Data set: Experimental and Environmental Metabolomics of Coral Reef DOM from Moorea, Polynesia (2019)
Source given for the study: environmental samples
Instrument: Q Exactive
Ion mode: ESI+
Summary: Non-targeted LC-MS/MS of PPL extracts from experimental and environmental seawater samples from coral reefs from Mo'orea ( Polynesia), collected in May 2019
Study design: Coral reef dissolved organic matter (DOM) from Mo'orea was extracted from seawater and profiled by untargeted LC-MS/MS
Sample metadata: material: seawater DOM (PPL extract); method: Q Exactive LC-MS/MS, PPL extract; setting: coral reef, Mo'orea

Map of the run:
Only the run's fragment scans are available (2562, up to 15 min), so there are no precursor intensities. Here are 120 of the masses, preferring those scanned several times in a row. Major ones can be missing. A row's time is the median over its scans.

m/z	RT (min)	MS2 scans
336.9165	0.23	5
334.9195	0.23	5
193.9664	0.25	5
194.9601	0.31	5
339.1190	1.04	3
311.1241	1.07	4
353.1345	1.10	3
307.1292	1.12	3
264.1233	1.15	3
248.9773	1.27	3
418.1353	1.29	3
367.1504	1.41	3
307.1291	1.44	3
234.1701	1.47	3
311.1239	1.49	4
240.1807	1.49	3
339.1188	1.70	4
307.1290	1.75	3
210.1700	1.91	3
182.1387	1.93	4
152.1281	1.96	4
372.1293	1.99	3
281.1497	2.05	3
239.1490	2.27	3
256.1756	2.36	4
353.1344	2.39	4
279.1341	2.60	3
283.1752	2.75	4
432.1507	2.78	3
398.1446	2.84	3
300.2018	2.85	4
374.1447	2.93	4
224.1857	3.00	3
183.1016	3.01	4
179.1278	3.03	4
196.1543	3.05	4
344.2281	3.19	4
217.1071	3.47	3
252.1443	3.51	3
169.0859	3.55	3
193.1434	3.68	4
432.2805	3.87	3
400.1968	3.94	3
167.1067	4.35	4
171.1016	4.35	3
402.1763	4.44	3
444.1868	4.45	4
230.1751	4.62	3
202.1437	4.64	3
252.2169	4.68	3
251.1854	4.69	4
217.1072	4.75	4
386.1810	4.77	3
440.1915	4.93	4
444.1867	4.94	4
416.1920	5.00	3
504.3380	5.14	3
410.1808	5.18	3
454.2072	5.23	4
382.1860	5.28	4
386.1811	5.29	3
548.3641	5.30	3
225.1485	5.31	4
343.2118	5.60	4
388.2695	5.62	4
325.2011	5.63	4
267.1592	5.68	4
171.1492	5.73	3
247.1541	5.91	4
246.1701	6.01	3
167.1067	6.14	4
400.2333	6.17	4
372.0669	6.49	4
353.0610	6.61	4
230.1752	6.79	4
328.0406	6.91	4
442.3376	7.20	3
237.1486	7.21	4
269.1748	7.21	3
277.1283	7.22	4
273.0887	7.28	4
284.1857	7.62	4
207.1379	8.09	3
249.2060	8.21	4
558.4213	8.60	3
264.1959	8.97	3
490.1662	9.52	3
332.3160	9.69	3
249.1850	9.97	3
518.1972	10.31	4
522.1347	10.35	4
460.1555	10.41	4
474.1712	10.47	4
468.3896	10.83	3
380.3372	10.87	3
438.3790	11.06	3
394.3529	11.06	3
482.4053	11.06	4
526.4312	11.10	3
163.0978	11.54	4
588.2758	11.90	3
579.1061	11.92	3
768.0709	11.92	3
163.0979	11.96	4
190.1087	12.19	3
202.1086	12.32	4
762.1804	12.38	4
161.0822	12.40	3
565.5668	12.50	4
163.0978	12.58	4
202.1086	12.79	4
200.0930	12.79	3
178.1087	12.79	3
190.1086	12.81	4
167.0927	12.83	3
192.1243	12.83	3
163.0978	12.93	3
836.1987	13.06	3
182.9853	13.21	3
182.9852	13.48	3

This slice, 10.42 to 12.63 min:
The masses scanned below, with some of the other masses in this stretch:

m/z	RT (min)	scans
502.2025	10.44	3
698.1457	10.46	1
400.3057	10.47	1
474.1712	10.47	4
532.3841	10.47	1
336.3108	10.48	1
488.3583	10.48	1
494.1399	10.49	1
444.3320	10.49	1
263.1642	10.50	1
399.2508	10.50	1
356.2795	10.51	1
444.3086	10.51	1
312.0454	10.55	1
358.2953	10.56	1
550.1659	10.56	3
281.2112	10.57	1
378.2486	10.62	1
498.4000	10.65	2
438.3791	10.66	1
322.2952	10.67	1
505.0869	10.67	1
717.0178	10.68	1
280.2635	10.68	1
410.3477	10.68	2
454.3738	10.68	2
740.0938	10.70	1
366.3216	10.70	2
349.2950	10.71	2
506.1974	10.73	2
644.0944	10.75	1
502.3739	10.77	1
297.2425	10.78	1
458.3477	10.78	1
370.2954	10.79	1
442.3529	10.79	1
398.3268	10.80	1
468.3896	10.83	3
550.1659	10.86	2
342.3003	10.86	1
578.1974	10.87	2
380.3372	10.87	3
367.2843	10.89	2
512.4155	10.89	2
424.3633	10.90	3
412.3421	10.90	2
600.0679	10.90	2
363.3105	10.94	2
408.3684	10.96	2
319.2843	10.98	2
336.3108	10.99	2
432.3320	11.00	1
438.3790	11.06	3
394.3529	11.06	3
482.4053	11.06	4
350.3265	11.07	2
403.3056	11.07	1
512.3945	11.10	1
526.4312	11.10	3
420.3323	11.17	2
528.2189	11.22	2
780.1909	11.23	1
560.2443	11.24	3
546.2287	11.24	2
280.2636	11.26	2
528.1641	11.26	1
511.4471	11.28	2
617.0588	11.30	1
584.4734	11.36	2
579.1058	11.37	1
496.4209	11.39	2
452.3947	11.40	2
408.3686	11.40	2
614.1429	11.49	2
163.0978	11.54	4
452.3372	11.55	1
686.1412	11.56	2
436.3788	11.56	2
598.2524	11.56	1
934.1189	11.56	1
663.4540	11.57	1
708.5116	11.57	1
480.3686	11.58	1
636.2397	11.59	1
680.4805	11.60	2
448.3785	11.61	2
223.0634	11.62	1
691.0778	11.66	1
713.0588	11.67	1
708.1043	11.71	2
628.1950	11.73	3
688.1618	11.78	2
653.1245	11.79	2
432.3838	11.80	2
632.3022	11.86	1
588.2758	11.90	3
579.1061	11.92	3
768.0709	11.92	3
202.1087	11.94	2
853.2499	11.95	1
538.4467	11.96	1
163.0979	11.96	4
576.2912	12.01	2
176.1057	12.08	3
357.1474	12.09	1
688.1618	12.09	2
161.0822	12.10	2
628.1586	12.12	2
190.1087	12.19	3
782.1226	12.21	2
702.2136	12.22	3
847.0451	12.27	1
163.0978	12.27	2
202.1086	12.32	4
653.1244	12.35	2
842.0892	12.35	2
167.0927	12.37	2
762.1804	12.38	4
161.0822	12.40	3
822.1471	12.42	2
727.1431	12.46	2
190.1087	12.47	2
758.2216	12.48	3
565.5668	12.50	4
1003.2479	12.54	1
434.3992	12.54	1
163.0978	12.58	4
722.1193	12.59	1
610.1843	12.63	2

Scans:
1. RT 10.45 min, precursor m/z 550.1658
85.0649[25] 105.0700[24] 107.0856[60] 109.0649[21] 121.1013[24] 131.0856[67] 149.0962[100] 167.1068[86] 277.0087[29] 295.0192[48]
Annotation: Low-mass fragments fit 167.1068 C10H15O2+, 149.0962 C10H13O+, 131.0856 C10H11+, 121.1013 C9H13+, 109.0649 C7H9O+, 107.0856 C8H11+, 105.0700 C8H9+, 85.0649 C5H9O+. No formula scored well. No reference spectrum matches.

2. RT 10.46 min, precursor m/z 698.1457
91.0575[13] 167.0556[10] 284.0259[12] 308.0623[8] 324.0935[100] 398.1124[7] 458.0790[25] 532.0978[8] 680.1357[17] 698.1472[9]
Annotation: Precursor loses H2O to 680.1357. No formula scored well. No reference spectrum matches.

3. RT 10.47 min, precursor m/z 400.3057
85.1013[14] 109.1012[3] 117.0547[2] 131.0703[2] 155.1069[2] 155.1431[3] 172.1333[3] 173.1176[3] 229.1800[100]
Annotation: Best ion formula, uncertain: C22H42NO5+.
Annotated peaks: 85.1013 C6H13+; 229.1800 C13H25O3+

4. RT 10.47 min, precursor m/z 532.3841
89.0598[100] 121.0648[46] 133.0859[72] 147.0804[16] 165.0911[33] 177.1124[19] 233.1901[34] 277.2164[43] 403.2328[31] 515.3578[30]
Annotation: [M+NH4]+ of C28H50O8, probably CC(C)(C)CC(C)(C)c1ccc(OCCOCCOCCOCCOCCOCCOCCO)cc1. Likely class: Benzene and substituted derivatives.
Candidates for C28H50O8 [M+NH4]+, with the chance of each: CC(C)(C)CC(C)(C)c1ccc(OCCOCCOCCOCCOCCOCCOCCO)cc1 (0.74); not listed (0.26)
Annotated peaks: 121.0648 C8H9O+; 147.0804 C10H11O+; 165.0911 C10H13O2+; 233.1901 C16H25O+; 277.2164 C18H29O2+; 403.2328 C20H35O8+; 515.3578 C28H51O8+ (loss of NH3)

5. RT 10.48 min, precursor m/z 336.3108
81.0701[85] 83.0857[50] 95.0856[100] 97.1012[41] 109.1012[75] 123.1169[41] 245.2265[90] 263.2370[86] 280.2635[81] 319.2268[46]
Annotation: Likely formula C18H38O4 ([M+NH4]+, ion C18H42NO4+).
Annotated peaks: 81.0701 C6H9+; 83.0857 C6H11+; 95.0856 C7H11+; 97.1012 C7H13+; 109.1012 C8H13+; 123.1169 C9H15+

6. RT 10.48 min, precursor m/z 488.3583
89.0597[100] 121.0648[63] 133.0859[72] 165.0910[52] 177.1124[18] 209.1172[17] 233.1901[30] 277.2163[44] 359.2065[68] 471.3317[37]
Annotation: [M+NH4]+ of C26H46O7, probably CC(C)(C)CC(C)(C)c1ccc(OCCOCCOCCOCCOCCOCCO)cc1. Likely class: Benzene and substituted derivatives.
Candidates for C26H46O7 [M+NH4]+, with the chance of each: CC(C)(C)CC(C)(C)c1ccc(OCCOCCOCCOCCOCCOCCO)cc1 (0.77); not listed (0.23)
Annotated peaks: 121.0648 C8H9O+; 165.0910 C10H13O2+; 209.1172 C12H17O3+; 233.1901 C16H25O+; 359.2065 C18H31O7+; 471.3317 C26H47O7+ (loss of NH3)

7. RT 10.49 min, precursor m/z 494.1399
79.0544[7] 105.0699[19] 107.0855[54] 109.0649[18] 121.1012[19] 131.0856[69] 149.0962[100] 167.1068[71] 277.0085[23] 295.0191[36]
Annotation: Low-mass fragments fit 167.1068 C10H15O2+, 149.0962 C10H13O+, 131.0856 C10H11+, 121.1012 C9H13+, 109.0649 C7H9O+, 107.0855 C8H11+, 105.0699 C8H9+, 79.0544 C6H7+. Formula candidates: C17H30NNaO12P+, score 0.16; C21H24N3O11+, score 0.09. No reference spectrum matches.

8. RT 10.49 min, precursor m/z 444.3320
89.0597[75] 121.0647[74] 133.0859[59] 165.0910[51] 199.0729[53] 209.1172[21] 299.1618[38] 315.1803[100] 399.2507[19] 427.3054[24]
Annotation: [M+NH4]+ of C24H42O6; a weak lead is CC(C)(C)CC(C)(C)c1ccc(OCCOCCOCCOCCOCCO)cc1 or something close to it. Likely class: Benzene and substituted derivatives.
Candidates for C24H42O6 [M+NH4]+, with the chance of each: CC(C)(C)CC(C)(C)c1ccc(OCCOCCOCCOCCOCCO)cc1 (0.35); not listed (0.65)
Annotated peaks: 121.0647 C8H9O+; 165.0910 C10H13O2+; 209.1172 C12H17O3+; 315.1803 C16H27O6+; 427.3054 C24H43O6+ (loss of NH3)

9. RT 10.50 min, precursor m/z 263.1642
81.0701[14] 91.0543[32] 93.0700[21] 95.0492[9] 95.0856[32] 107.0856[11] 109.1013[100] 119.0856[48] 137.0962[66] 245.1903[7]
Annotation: The ion is C16H23O3+.
Annotated peaks: 81.0701 C6H9+; 91.0543 C7H7+; 93.0700 C7H9+; 95.0492 C6H7O+; 95.0856 C7H11+; 107.0856 C8H11+; 109.1013 C8H13+; 119.0856 C9H11+; 137.0962 C9H13O+

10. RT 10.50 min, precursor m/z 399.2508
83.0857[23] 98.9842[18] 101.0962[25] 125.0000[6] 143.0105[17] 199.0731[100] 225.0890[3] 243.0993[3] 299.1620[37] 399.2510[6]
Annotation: Putatively Tri(butoxyethyl)phosphate (C18H39O7P, [M+H]+): O(CCOCCCC)P(=O)(OCCOCCCC)OCCOCCCC. (Organic acids and derivatives > Organic phosphoric acids and derivatives).
Annotated peaks: 83.0857 C6H11+; 98.9842 H4O4P+; 101.0962 C6H13O+; 125.0000 C2H6O4P+; 143.0105 C2H8O5P+; 199.0731 C6H16O5P+; 225.0890 C8H18O5P+; 243.0993 C8H20O6P+; 299.1620 C12H28O6P+; 399.2510 C18H40O7P+ (precursor)

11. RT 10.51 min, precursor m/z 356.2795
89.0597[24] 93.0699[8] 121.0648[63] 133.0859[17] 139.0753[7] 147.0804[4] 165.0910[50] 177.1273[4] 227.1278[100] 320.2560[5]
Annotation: The ion is C20H38NO4+. Likely class: Benzene and substituted derivatives.
Annotated peaks: 93.0699 C7H9+; 121.0648 C8H9O+; 139.0753 C8H11O2+; 147.0804 C10H11O+; 165.0910 C10H13O2+; 177.1273 C12H17O+; 227.1278 C12H19O4+

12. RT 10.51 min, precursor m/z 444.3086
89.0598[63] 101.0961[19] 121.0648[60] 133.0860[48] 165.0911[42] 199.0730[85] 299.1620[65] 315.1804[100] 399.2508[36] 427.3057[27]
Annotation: Best ion formula, uncertain: C20H47NO7P+. A better scan would help confirm this.
Annotated peaks: 89.0598 C4H9O2+; 101.0961 C6H13O+; 121.0648 C8H9O+; 133.0860 C6H13O3+; 165.0911 C10H13O2+; 199.0730 C6H16O5P+; 299.1620 C12H28O6P+; 399.2508 C18H40O7P+ (loss of C2H7N)

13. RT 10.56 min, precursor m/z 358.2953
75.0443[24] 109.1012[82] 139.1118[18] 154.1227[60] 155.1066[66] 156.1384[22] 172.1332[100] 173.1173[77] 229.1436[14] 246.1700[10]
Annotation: The ion is C20H40NO4+.
Annotated peaks: 75.0443 C3H7O2+; 109.1012 C8H13+; 139.1118 C9H15O+; 154.1227 C9H16NO+; 155.1066 C9H15O2+; 156.1384 C9H18NO+; 172.1332 C9H18NO2+; 173.1173 C9H17O3+; 229.1436 C12H21O4+; 246.1700 C12H24NO4+

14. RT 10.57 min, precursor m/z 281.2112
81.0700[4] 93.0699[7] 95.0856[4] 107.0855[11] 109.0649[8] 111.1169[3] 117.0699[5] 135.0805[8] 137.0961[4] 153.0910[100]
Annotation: The ion is C17H29O3+.
Annotated peaks: 81.0700 C6H9+; 93.0699 C7H9+; 95.0856 C7H11+; 107.0855 C8H11+; 109.0649 C7H9O+; 117.0699 C9H9+; 135.0805 C9H11O+; 137.0961 C9H13O+; 153.0910 C9H13O2+

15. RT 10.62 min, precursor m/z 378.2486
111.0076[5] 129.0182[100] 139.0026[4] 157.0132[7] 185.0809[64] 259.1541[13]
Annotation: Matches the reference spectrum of Tributyl citrate. Formula C18H32O7, ion [M+NH4]+, structure CCCCOC(=O)CC(O)(CC(=O)OCCCC)C(=O)OCCCC. A positional isomer or stereoisomer could give the same spectrum. Belongs to Carboxylic acids and derivatives.
Annotated peaks: 111.0076 C5H3O3+; 129.0182 C5H5O4+; 157.0132 C6H5O5+; 185.0809 C9H13O4+; 259.1541 C13H23O5+

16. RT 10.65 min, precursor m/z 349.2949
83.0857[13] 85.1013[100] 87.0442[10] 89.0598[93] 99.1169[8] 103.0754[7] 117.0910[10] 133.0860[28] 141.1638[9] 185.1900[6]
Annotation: The ion is C19H41O5+. Likely class: Organooxygen compounds.
Annotated peaks: 83.0857 C6H11+; 85.1013 C6H13+; 87.0442 C4H7O2+; 99.1169 C7H15+; 103.0754 C5H11O2+; 117.0910 C6H13O2+; 141.1638 C10H21+; 185.1900 C12H25O+

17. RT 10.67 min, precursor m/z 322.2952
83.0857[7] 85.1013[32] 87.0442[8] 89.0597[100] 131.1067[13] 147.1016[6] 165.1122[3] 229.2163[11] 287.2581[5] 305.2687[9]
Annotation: Likely formula C17H36O4 ([M+NH4]+, ion C17H40NO4+). Likely class: Organooxygen compounds.
Candidates for C17H36O4 [M+NH4]+, with the chance of each: CCCCCCCCCCOCCOCCOCC(C)O (in silico) (0.16); not listed (0.84)
Annotated peaks: 83.0857 C6H11+; 85.1013 C6H13+; 87.0442 C4H7O2+; 131.1067 C7H15O2+; 147.1016 C7H15O3+; 229.2163 C14H29O2+; 287.2581 C17H35O3+ (loss of H2O + NH3); 305.2687 C17H37O4+ (loss of NH3)

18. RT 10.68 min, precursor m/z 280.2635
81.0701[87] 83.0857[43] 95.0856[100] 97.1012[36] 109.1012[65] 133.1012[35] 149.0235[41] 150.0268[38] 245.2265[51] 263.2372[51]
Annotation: The ion is C18H34NO+.
Annotated peaks: 81.0701 C6H9+; 83.0857 C6H11+; 95.0856 C7H11+; 97.1012 C7H13+; 109.1012 C8H13+; 133.1012 C10H13+; 245.2265 C18H29+ (loss of H2O + NH3); 263.2372 C18H31O+ (loss of NH3)

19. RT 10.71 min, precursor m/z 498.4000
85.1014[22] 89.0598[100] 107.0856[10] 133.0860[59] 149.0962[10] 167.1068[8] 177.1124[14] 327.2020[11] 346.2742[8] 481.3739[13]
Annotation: Likely formula C25H52O8 ([M+NH4]+, ion C25H56NO8+). Likely class: Organooxygen compounds.
Candidates for C25H52O8 [M+NH4]+, with the chance of each: CCCCCCCCCCCOCCOCCOCCOCCOCCOCCOCCO (0.37); not listed (0.63)
Annotated peaks: 85.1014 C6H13+; 89.0598 C4H9O2+; 107.0856 C8H11+; 133.0860 C6H13O3+; 149.0962 C10H13O+; 167.1068 C10H15O2+; 177.1124 C8H17O4+; 327.2020 C14H31O8+; 481.3739 C25H53O8+ (loss of NH3)

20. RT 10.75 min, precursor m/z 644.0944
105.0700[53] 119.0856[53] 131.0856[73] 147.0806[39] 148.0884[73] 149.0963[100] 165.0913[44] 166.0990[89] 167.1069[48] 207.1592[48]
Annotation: Low-mass fragments fit 167.1069 C10H15O2+, 165.0913 C10H13O2+, 149.0963 C10H13O+, 131.0856 C10H11+, 119.0856 C9H11+, 105.0700 C8H9+. No formula scored well. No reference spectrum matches.

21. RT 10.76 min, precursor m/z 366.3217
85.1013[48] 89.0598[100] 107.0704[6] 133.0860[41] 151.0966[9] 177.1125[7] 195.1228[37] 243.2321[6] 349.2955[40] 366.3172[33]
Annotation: Likely formula C19H40O5 ([M+NH4]+, ion C19H44NO5+). Likely class: Organooxygen compounds.
Annotated peaks: 85.1013 C6H13+; 107.0704 C4H11O3+; 151.0966 C6H15O4+; 195.1228 C8H19O5+; 349.2955 C19H41O5+ (loss of NH3)

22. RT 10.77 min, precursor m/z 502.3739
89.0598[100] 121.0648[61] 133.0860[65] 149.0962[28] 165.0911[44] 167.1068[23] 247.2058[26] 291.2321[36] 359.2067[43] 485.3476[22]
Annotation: The ion is C27H52NO7+. Likely class: Benzene and substituted derivatives.
Annotated peaks: 121.0648 C8H9O+; 149.0962 C10H13O+; 165.0911 C10H13O2+; 167.1068 C10H15O2+; 247.2058 C17H27O+; 359.2067 C18H31O7+; 485.3476 C27H49O7+ (loss of NH3)

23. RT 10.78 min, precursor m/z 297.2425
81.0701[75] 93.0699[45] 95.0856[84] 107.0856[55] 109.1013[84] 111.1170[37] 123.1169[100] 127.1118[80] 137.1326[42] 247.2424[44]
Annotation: The ion is C18H33O3+.
Annotated peaks: 81.0701 C6H9+; 93.0699 C7H9+; 95.0856 C7H11+; 107.0856 C8H11+; 109.1013 C8H13+; 111.1170 C8H15+; 123.1169 C9H15+; 127.1118 C8H15O+; 137.1326 C10H17+

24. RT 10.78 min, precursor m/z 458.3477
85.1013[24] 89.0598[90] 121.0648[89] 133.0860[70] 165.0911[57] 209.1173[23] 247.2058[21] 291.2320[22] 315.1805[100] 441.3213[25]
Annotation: The ion is C25H48NO6+. Likely class: Benzene and substituted derivatives.
Annotated peaks: 85.1013 C6H13+; 121.0648 C8H9O+; 165.0911 C10H13O2+; 209.1173 C12H17O3+; 247.2058 C17H27O+; 315.1805 C16H27O6+; 441.3213 C25H45O6+ (loss of NH3)

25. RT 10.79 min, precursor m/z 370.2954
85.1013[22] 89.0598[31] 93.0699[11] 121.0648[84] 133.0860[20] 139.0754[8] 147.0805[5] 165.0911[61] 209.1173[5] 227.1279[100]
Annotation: Likely formula C21H36O4 ([M+NH4]+, ion C21H40NO4+). Likely class: Phenol ethers.
Candidates for C21H36O4 [M+NH4]+, with the chance of each: CCCCCCC(C)(C)c1ccc(OCCOCCOCCO)cc1 (0.29); not listed (0.71)
Annotated peaks: 85.1013 C6H13+; 93.0699 C7H9+; 121.0648 C8H9O+; 139.0754 C8H11O2+; 147.0805 C10H11O+; 165.0911 C10H13O2+; 227.1279 C12H19O4+

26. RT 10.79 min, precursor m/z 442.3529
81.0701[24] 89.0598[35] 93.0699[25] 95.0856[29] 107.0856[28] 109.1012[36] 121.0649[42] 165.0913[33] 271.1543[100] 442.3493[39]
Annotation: The ion is C25H48NO5+.
Annotated peaks: 81.0701 C6H9+; 93.0699 C7H9+; 95.0856 C7H11+; 107.0856 C8H11+; 109.1012 C8H13+; 121.0649 C8H9O+; 165.0913 C10H13O2+; 271.1543 C14H23O5+; 442.3493 C25H48NO5+ (precursor)

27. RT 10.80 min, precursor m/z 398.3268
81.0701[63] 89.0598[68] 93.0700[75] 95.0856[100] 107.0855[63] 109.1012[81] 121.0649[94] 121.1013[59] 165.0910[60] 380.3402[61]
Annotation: The ion is C23H44NO4+.
Annotated peaks: 81.0701 C6H9+; 93.0700 C7H9+; 95.0856 C7H11+; 107.0855 C8H11+; 109.1012 C8H13+; 121.0649 C8H9O+; 121.1013 C9H13+; 165.0910 C10H13O2+

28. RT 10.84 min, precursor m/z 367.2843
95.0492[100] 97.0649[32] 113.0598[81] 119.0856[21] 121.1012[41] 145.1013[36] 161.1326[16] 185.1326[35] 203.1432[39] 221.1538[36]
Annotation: The ion is C22H39O4+.
Annotated peaks: 95.0492 C6H7O+; 97.0649 C6H9O+; 113.0598 C6H9O2+; 119.0856 C9H11+; 121.1012 C9H13+; 145.1013 C11H13+; 161.1326 C12H17+; 185.1326 C14H17+; 221.1538 C14H21O2+

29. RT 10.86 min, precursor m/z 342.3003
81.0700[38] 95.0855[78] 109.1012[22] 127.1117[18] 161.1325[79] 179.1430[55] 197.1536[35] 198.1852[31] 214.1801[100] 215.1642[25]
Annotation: The ion is C20H40NO3+.
Annotated peaks: 81.0700 C6H9+; 95.0855 C7H11+; 109.1012 C8H13+; 127.1117 C8H15O+; 161.1325 C12H17+; 179.1430 C12H19O+; 197.1536 C12H21O2+; 198.1852 C12H24NO+; 214.1801 C12H24NO2+; 215.1642 C12H23O3+

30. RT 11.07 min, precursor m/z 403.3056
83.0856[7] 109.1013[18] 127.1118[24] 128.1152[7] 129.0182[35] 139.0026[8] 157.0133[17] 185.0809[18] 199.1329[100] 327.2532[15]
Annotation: Likely formula C22H42O6 ([M+H]+, ion C22H43O6+).
Annotated peaks: 83.0856 C6H11+; 109.1013 C8H13+; 127.1118 C8H15O+; 129.0182 C5H5O4+; 185.0809 C9H13O4+; 199.1329 C11H19O3+; 327.2532 C19H35O4+ (loss of C3H8O2)

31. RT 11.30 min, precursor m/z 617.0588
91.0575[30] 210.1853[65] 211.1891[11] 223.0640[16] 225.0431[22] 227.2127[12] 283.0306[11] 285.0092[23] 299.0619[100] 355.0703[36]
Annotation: Likely siloxane background ion.

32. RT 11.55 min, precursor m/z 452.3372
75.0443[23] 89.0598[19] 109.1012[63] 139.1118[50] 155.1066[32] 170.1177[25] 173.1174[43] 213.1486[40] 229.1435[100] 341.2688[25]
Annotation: Best ion formula, uncertain: C26H46NO5+. Another ion of the same compound would help confirm this.
Annotated peaks: 75.0443 C3H7O2+; 109.1012 C8H13+; 139.1118 C9H15O+; 155.1066 C9H15O2+; 170.1177 C9H16NO2+; 173.1174 C9H17O3+; 213.1486 C12H21O3+; 229.1435 C12H21O4+; 341.2688 C20H37O4+

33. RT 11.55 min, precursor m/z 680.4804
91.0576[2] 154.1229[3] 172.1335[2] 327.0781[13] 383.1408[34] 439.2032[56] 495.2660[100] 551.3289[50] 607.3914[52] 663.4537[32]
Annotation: [M+NH4]+ of C42H63O4P, probably Tris(2,4-di-tert-butylphenyl)phosphate, CC(C)(C)c1ccc(OP(=O)(Oc2ccc(C(C)(C)C)cc2C(C)(C)C)Oc2ccc(C(C)(C)C)cc2C(C)(C)C)c(C(C)(C)C)c1. Likely class: Organic phosphoric acids and derivatives.
Candidates for C42H63O4P [M+NH4]+, with the chance of each: Tris(2,4-di-tert-butylphenyl)phosphate, CC(C)(C)c1ccc(OP(=O)(Oc2ccc(C(C)(C)C)cc2C(C)(C)C)Oc2ccc(C(C)(C)C)cc2C(C)(C)C)c(C(C)(C)C)c1 (0.83); not listed (0.17)
Annotated peaks: 327.0781 C18H16O4P+; 383.1408 C22H24O4P+; 439.2032 C26H32O4P+; 495.2660 C30H40O4P+; 551.3289 C34H48O4P+; 607.3914 C38H56O4P+ (loss of C4H11N); 663.4537 C42H64O4P+ (loss of NH3)

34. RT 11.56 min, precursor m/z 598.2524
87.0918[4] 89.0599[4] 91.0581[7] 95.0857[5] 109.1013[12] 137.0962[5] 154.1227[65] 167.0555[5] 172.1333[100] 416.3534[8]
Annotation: Low-mass fragments fit 172.1333 C9H18NO2+, 154.1227 C9H16NO+, 137.0962 C9H13O+, 109.1013 C8H13+, 95.0857 C7H11+. Formula candidates: C25H44NO13S+, score 0.11. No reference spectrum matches.

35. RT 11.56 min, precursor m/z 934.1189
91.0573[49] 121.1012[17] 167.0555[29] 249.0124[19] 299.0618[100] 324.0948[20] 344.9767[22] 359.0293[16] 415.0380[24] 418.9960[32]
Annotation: Likely siloxane background ion.

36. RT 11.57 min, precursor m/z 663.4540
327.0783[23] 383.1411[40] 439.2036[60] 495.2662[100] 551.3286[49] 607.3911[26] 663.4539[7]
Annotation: Comes out with scan 33, and the two masses fit one molecule, C42H63O4P, as [M+NH4]+ there and [M+H]+ here. [M+H]+, C42H63O4P, CC(C)(C)c1ccc(OP(=O)(Oc2ccc(C(C)(C)C)cc2C(C)(C)C)Oc2ccc(C(C)(C)C)cc2C(C)(C)C)c(C(C)(C)C)c1, Tris(2,4-di-tert-butylphenyl)phosphate [level 2]. (Organic phosphoric acids and derivatives).
Annotated peaks: 383.1411 C22H24O4P+; 439.2036 C26H32O4P+; 495.2662 C30H40O4P+; 551.3286 C34H48O4P+; 607.3911 C38H56O4P+ (loss of C4H8); 663.4539 C42H64O4P+ (precursor)

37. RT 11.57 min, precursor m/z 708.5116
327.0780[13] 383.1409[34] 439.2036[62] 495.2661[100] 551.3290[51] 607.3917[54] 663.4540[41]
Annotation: Likely siloxane background ion. A better scan would help confirm this.

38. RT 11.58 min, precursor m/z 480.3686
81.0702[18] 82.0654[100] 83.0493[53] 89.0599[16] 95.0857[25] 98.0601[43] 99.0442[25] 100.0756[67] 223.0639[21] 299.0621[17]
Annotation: Low-mass fragments fit 100.0756 C5H10NO+, 99.0442 C5H7O2+, 98.0601 C5H8NO+, 95.0857 C7H11+, 89.0599 C4H9O2+, 83.0493 C5H7O+, 82.0654 C5H8N+, 81.0702 C6H9+. Often a marker: 89.0599 (polyethylene glycol unit); isomers are possible. No formula scored well. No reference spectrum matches.

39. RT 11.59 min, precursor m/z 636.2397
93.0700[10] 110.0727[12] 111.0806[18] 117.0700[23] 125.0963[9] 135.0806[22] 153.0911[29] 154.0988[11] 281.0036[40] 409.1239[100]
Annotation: Low-mass fragments fit 153.0911 C9H13O2+, 135.0806 C9H11O+, 125.0963 C8H13O+, 117.0700 C9H9+, 111.0806 C7H11O+, 93.0700 C7H9+. Formula candidates: C29H38N3O13+, score 0.30. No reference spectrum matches.

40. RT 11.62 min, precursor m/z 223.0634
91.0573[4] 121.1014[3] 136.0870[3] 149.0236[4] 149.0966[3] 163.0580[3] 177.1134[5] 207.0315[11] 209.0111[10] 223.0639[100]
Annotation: Low-mass fragments fit 136.0870 C7H10N3+. No formula scored well. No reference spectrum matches.

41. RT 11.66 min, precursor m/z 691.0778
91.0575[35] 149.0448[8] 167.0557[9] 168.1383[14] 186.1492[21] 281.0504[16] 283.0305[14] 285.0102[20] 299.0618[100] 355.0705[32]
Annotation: Low-mass fragments fit 168.1383 C10H18NO+, 149.0448 C5H9O5+. No formula scored well. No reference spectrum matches.

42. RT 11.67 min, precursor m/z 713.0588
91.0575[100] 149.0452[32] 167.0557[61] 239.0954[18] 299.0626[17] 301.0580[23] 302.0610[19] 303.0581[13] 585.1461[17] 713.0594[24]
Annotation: No formula scored well. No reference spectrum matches.

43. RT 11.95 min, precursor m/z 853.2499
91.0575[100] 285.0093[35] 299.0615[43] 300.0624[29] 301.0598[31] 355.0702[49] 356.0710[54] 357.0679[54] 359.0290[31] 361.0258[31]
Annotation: No formula scored well. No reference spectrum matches.

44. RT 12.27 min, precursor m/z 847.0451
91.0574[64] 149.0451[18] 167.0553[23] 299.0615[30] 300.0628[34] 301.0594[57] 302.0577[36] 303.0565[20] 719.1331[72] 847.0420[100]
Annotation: Low-mass fragments fit 149.0451 C5H9O5+. No formula scored well. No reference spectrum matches.

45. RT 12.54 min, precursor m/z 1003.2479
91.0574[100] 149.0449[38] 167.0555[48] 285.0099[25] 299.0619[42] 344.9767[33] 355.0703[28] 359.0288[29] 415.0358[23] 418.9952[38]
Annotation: Likely siloxane background ion.

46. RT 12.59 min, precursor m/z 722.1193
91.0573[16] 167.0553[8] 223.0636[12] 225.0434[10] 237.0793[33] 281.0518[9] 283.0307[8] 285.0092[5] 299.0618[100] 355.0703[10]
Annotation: Likely siloxane background ion.

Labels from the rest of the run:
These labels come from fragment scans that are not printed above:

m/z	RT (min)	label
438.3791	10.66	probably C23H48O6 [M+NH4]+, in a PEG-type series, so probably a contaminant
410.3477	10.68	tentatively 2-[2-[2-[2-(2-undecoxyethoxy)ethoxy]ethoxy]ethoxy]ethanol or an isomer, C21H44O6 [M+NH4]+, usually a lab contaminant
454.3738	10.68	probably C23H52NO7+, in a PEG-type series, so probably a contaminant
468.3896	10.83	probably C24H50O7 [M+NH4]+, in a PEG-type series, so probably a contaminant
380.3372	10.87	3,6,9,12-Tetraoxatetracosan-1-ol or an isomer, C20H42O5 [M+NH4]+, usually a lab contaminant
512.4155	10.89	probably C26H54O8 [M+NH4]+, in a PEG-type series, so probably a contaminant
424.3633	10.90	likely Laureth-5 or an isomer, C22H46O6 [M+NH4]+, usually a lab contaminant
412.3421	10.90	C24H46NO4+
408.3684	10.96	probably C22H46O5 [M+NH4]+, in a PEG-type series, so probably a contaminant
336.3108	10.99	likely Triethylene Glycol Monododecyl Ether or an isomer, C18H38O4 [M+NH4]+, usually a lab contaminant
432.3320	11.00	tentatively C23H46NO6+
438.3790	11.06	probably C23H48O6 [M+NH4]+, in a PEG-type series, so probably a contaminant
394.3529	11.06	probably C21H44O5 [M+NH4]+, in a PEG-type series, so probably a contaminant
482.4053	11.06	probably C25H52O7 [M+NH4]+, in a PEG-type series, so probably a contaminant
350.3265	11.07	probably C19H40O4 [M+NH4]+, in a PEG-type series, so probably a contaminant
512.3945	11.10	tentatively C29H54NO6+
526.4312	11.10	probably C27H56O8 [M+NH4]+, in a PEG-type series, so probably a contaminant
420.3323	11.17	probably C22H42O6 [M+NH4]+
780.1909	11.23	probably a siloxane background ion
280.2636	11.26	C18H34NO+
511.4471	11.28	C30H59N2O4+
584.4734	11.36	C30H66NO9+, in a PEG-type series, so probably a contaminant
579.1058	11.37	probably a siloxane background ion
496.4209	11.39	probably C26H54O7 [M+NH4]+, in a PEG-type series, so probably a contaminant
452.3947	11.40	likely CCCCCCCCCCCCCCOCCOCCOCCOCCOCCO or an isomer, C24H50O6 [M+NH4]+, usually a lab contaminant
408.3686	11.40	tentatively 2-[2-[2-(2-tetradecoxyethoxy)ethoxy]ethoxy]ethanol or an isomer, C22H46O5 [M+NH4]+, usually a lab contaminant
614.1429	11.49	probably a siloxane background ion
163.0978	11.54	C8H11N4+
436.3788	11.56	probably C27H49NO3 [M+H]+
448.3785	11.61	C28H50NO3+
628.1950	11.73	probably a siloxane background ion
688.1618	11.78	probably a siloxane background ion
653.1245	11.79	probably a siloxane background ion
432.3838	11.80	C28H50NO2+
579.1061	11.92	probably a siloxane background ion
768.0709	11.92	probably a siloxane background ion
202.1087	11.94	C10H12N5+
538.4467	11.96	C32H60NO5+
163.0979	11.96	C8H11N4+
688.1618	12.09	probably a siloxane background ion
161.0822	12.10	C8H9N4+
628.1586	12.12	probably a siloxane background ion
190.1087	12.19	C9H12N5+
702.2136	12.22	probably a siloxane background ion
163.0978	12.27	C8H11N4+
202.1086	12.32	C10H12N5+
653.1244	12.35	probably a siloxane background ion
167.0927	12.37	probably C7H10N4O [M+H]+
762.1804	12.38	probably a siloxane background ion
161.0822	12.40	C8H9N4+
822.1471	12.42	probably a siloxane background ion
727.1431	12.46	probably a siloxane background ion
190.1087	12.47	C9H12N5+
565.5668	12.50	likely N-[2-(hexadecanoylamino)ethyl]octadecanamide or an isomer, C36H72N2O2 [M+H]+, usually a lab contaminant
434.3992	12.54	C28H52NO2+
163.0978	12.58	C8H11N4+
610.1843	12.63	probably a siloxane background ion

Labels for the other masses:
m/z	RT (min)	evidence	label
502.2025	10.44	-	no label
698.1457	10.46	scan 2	no label
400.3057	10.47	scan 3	tentatively C22H42NO5+, in a PEG-type series, so probably a contaminant
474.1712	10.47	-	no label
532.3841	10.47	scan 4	likely CC(C)(C)CC(C)(C)c1ccc(OCCOCCOCCOCCOCCOCCOCCO)cc1, C28H50O8 [M+NH4]+, usually a lab contaminant
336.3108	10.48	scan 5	probably C18H38O4 [M+NH4]+, in a PEG-type series, so probably a contaminant
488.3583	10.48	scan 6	likely CC(C)(C)CC(C)(C)c1ccc(OCCOCCOCCOCCOCCOCCO)cc1, C26H46O7 [M+NH4]+, usually a lab contaminant
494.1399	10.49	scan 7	no label
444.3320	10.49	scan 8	tentatively CC(C)(C)CC(C)(C)c1ccc(OCCOCCOCCOCCOCCO)cc1 or an isomer, C24H42O6 [M+NH4]+, usually a lab contaminant
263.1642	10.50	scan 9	C16H23O3+
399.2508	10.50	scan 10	putatively Tri(butoxyethyl)phosphate, C18H39O7P [M+H]+, usually a lab contaminant
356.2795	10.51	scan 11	C20H38NO4+, in a PEG-type series, so probably a contaminant
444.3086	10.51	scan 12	tentatively C20H47NO7P+
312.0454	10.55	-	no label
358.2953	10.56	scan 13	C20H40NO4+
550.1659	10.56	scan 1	no label
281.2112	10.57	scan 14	C17H29O3+
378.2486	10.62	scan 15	putatively Tributyl citrate, C18H32O7 [M+NH4]+, usually a lab contaminant
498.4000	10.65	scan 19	probably C25H52O8 [M+NH4]+, in a PEG-type series, so probably a contaminant
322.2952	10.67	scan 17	probably C17H36O4 [M+NH4]+, in a PEG-type series, so probably a contaminant
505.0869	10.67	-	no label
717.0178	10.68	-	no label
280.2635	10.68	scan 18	C18H34NO+
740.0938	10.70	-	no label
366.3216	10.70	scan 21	probably C19H40O5 [M+NH4]+, in a PEG-type series, so probably a contaminant
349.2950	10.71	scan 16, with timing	probably [M+H]+ of the molecule that gives 366.3216 (C19H40O5), in a PEG-type series, so probably a contaminant
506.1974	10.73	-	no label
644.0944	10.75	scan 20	no label
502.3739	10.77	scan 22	C27H52NO7+, in a PEG-type series, so probably a contaminant
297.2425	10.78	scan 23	C18H33O3+
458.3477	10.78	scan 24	C25H48NO6+, in a PEG-type series, so probably a contaminant
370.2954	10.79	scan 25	probably C21H36O4 [M+NH4]+, in a PEG-type series, so probably a contaminant
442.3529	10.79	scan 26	C25H48NO5+
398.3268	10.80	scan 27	C23H44NO4+
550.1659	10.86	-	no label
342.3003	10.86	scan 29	C20H40NO3+
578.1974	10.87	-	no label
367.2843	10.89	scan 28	C22H39O4+
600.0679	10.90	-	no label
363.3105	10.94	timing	probably [M+H]+ of the molecule that gives 380.3372 (3,6,9,12-Tetraoxatetracosan-1-ol or an isomer), usually a lab contaminant
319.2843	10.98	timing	probably [M+H]+ of the molecule that gives 336.3108 (likely Triethylene Glycol Monododecyl Ether or an isomer), usually a lab contaminant
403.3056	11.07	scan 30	probably C22H42O6 [M+H]+
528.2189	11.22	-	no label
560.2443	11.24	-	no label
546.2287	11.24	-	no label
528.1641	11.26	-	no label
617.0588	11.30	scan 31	probably a siloxane background ion
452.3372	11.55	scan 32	tentatively C26H46NO5+
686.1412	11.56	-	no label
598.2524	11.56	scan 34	no label
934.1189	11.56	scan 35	probably a siloxane background ion
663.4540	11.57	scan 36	putatively Tris(2,4-di-tert-butylphenyl)phosphate, C42H63O4P [M+H]+, usually a lab contaminant
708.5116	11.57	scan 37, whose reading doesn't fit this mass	no label
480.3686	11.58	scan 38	no label
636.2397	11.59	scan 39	no label
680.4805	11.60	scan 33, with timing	probably [M+NH4]+ of the molecule that gives 663.4540 (putatively Tris(2,4-di-tert-butylphenyl)phosphate), usually a lab contaminant
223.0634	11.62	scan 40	no label
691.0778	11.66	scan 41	no label
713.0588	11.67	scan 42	no label
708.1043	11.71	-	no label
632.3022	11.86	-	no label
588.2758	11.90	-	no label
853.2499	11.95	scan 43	no label
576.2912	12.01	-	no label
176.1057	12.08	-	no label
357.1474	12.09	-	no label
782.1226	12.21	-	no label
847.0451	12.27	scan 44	no label
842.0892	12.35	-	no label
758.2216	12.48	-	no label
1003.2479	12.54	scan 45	probably a siloxane background ion
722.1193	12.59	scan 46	probably a siloxane background ion

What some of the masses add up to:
- At 10.70 min, 2 masses probably come from one molecule, C19H40O5, in a PEG-type series, so probably a contaminant: 366.3216 [M+NH4]+ and 349.2950 [M+H]+.
- At 10.87 min, 2 masses probably come from one molecule, 3,6,9,12-Tetraoxatetracosan-1-ol or an isomer (C20H42O5), usually a lab contaminant: 380.3372 [M+NH4]+ and 363.3105 [M+H]+.
- At 10.99 min, 2 masses probably come from one molecule, likely Triethylene Glycol Monododecyl Ether or an isomer (C18H38O4), usually a lab contaminant: 336.3108 [M+NH4]+ and 319.2843 [M+H]+.
- At 11.57 min, 2 masses probably come from one molecule, putatively Tris(2,4-di-tert-butylphenyl)phosphate (C42H63O4P), usually a lab contaminant: 663.4540 [M+H]+ and 680.4805 [M+NH4]+.